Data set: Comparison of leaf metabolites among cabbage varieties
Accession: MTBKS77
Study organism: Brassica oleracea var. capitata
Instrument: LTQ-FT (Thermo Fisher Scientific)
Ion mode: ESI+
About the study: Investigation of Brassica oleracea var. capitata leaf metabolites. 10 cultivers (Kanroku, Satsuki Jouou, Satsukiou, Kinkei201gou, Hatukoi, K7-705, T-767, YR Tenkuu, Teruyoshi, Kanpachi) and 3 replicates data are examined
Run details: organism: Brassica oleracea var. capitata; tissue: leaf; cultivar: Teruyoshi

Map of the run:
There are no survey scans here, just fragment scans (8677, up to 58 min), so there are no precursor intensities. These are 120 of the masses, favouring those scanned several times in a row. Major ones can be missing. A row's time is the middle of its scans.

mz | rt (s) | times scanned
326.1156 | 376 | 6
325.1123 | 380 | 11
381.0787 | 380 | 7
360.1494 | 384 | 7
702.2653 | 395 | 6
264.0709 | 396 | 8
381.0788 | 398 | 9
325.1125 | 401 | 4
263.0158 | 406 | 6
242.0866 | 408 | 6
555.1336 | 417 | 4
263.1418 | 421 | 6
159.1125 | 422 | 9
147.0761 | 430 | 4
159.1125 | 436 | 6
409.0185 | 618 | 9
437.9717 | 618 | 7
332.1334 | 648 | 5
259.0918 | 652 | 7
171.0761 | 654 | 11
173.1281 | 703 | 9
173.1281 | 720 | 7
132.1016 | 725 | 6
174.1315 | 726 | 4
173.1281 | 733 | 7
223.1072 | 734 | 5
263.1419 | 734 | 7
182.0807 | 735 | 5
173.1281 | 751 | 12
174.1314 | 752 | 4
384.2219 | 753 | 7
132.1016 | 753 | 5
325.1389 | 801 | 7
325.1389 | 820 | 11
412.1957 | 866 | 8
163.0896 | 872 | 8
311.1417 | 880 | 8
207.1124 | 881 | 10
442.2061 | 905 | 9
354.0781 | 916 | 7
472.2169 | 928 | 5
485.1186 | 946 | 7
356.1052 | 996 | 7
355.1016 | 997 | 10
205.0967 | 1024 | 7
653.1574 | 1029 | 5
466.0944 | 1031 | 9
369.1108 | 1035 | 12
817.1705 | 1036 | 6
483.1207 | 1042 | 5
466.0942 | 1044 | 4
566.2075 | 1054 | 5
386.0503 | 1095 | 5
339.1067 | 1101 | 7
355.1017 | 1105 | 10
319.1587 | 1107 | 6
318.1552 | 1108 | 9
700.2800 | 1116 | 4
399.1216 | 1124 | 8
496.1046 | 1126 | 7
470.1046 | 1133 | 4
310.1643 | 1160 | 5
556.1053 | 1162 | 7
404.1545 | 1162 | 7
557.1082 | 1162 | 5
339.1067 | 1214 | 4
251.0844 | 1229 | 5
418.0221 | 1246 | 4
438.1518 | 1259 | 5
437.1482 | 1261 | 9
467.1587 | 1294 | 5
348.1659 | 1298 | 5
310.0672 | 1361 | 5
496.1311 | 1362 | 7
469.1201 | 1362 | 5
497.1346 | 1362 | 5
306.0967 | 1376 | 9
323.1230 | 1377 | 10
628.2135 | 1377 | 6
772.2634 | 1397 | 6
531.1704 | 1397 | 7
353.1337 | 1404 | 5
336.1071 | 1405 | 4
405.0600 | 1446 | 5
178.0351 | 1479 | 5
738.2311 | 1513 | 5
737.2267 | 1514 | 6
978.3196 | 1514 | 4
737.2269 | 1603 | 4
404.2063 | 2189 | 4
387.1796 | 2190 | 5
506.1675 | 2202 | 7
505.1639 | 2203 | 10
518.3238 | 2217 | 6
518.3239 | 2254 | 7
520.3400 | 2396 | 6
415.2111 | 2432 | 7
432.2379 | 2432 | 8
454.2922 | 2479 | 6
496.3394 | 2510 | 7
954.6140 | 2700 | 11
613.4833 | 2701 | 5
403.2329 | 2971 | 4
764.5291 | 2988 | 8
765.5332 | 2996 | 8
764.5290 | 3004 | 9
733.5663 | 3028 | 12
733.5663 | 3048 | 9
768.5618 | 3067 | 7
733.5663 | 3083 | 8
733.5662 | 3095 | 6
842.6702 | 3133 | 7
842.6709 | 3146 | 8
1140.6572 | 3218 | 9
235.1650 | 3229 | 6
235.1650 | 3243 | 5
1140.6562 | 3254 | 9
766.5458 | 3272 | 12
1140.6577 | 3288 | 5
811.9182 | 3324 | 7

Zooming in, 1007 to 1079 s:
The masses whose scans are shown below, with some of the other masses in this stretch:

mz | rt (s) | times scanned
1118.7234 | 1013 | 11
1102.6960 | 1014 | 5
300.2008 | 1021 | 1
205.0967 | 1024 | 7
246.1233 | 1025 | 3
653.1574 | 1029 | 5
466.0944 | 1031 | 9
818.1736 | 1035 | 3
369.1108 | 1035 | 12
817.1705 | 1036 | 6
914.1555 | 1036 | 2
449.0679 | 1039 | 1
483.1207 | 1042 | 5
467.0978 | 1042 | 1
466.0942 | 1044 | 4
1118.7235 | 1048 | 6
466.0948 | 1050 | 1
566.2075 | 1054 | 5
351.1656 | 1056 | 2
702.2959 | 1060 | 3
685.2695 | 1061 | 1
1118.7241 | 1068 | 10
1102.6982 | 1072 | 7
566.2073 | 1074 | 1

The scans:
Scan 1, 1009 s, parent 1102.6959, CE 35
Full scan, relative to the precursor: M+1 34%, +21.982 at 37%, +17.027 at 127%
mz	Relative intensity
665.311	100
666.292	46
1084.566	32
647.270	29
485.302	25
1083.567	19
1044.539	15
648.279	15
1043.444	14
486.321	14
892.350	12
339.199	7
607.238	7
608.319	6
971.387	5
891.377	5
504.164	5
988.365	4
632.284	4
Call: [M+H]+ of C60H92N8O11; a weak lead is Aureobasidin A, CCC(C)C1NC(=O)C2CCCN2C(=O)C(Cc2ccccc2)N(C)C(=O)C(Cc2ccccc2)NC(=O)C(C(C)C)N(C)C(=O)C(C(C)CC)OC(=O)C(C(C)(C)O)N(C)C(=O)C(CC(C)C)NC(=O)C(C(C)C)N(C)C1=O or something close to it. What was isolated is the M+1 isotope of that ion.

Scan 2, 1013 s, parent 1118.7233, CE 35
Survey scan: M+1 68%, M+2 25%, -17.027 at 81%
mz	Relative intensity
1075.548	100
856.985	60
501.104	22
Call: Ion formula probably C60H96N9O11+. Another ion of the same compound would help confirm this. Some main peaks are unassigned, so the spectrum may be mixed.

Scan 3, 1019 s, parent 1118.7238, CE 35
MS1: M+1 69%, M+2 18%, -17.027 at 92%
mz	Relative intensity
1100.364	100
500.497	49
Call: Ion formula probably C60H96N9O11+. Another ion of the same compound would help confirm this. Some main peaks are unassigned, so the spectrum may be mixed.

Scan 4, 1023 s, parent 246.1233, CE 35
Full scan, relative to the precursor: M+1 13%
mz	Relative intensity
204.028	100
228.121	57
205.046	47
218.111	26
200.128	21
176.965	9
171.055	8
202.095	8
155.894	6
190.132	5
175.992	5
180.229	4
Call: Ion formula probably C13H16N3O2+. A better scan would help confirm this. Some main peaks are unassigned, so the spectrum may be mixed.

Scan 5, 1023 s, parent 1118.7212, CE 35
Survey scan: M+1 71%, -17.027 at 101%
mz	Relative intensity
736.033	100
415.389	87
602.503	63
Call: Ion formula probably C60H96N9O11+. Another ion of the same compound would help confirm this. Some main peaks are unassigned, so the spectrum may be mixed.

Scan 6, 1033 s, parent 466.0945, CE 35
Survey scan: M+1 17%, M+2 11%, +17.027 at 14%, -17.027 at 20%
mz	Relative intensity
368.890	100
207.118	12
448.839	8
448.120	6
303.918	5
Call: Likely inorganic or metal-containing ion. A better scan would help confirm this.

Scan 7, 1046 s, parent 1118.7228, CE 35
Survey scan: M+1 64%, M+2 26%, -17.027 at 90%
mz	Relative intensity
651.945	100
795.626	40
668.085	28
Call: Ion formula probably C60H96N9O11+. Another ion of the same compound would help confirm this. Some main peaks are unassigned, so the spectrum may be mixed.

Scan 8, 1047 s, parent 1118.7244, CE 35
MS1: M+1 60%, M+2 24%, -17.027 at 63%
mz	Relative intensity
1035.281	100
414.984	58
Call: Ion formula probably C60H96N9O11+. Another ion of the same compound would help confirm this. Some main peaks are unassigned, so the spectrum may be mixed.

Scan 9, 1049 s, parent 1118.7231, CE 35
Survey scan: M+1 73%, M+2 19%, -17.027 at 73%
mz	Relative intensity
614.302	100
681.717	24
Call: Ion formula probably C60H96N9O11+. Another ion of the same compound would help confirm this. Some main peaks are unassigned, so the spectrum may be mixed.

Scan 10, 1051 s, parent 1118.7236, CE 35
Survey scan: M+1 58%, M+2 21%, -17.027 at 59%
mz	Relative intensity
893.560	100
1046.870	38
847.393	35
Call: [M+NH4]+ of C60H92N8O11; a weak lead is Aureobasidin A, CCC(C)C1NC(=O)C2CCCN2C(=O)C(Cc2ccccc2)N(C)C(=O)C(Cc2ccccc2)NC(=O)C(C(C)C)N(C)C(=O)C(C(C)CC)OC(=O)C(C(C)(C)O)N(C)C(=O)C(CC(C)C)NC(=O)C(C(C)C)N(C)C1=O or something close to it. Another ion of the same compound would help confirm this.

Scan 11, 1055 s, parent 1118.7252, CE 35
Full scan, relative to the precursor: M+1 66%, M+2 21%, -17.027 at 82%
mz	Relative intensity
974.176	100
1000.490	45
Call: Ion formula probably C60H96N9O11+. Another ion of the same compound would help confirm this. Some main peaks are unassigned, so the spectrum may be mixed.

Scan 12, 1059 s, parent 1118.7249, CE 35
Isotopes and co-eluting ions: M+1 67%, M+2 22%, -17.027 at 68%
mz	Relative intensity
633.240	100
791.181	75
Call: Ion formula probably C60H96N9O11+. Another ion of the same compound would help confirm this.

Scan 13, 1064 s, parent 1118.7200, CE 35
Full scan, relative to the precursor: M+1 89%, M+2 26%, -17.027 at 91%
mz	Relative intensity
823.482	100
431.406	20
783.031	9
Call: Ion formula probably C60H96N9O11+. Another ion of the same compound would help confirm this.

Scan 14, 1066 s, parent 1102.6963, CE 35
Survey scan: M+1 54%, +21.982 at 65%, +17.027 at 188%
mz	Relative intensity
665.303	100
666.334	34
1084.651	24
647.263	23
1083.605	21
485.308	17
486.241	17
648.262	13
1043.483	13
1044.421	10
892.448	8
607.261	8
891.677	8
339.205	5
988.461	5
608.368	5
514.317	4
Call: [M+H]+ of C60H92N8O11; a weak lead is Aureobasidin A, CCC(C)C1NC(=O)C2CCCN2C(=O)C(Cc2ccccc2)N(C)C(=O)C(Cc2ccccc2)NC(=O)C(C(C)C)N(C)C(=O)C(C(C)CC)OC(=O)C(C(C)(C)O)N(C)C(=O)C(CC(C)C)NC(=O)C(C(C)C)N(C)C1=O or something close to it. What was isolated is the M+1 isotope of that ion.

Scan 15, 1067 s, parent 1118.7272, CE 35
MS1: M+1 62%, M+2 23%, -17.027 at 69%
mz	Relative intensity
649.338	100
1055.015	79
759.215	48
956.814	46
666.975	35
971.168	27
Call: Ion formula probably C60H96N9O11+. Another ion of the same compound would help confirm this. Some main peaks are unassigned, so the spectrum may be mixed.

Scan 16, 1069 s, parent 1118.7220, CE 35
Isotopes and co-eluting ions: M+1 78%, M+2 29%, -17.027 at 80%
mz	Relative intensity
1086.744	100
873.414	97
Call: Ion formula probably C60H96N9O11+. Another ion of the same compound would help confirm this. Some main peaks are unassigned, so the spectrum may be mixed.

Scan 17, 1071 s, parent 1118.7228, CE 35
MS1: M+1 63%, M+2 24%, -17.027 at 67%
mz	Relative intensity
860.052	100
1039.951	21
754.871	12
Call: Ion formula probably C60H96N9O11+. Another ion of the same compound would help confirm this. Some main peaks are unassigned, so the spectrum may be mixed.

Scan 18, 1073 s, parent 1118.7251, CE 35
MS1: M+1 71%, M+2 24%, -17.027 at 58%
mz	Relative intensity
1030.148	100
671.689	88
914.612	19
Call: Ion formula probably C60H96N9O11+. Another ion of the same compound would help confirm this.

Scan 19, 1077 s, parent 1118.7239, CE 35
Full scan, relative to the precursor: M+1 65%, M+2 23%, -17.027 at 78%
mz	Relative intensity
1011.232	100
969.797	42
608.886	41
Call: Ion formula probably C60H96N9O11+. Another ion of the same compound would help confirm this. Some main peaks are unassigned, so the spectrum may be mixed.

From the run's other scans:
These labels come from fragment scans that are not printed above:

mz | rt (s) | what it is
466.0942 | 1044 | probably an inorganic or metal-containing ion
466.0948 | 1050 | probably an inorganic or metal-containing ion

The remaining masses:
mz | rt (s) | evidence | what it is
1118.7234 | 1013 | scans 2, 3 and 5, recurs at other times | tentatively C60H96N9O11+ (the spectrum may be mixed) (perhaps background, or a peak's tail)
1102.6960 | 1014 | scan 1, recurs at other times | perhaps an isotope peak of C60H93N8O11+ (perhaps background, or a peak's tail)
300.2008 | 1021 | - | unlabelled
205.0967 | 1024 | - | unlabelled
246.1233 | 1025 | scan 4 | tentatively C13H16N3O2+ (the spectrum may be mixed)
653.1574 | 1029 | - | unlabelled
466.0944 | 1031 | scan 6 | probably an inorganic or metal-containing ion
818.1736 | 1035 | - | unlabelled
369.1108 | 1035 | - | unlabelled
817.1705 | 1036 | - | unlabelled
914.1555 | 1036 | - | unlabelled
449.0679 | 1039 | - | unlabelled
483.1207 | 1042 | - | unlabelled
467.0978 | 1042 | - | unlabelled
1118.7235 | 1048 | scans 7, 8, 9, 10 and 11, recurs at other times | tentatively Aureobasidin A or an isomer, C60H92N8O11 [M+NH4]+ (perhaps background, or a peak's tail)
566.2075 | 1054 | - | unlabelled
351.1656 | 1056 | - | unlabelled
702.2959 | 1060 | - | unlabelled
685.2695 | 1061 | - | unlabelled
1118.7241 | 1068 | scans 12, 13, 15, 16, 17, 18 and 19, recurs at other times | tentatively C60H96N9O11+ (perhaps background, or a peak's tail)
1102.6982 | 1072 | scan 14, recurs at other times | perhaps an isotope peak of C60H93N8O11+ (perhaps background, or a peak's tail)
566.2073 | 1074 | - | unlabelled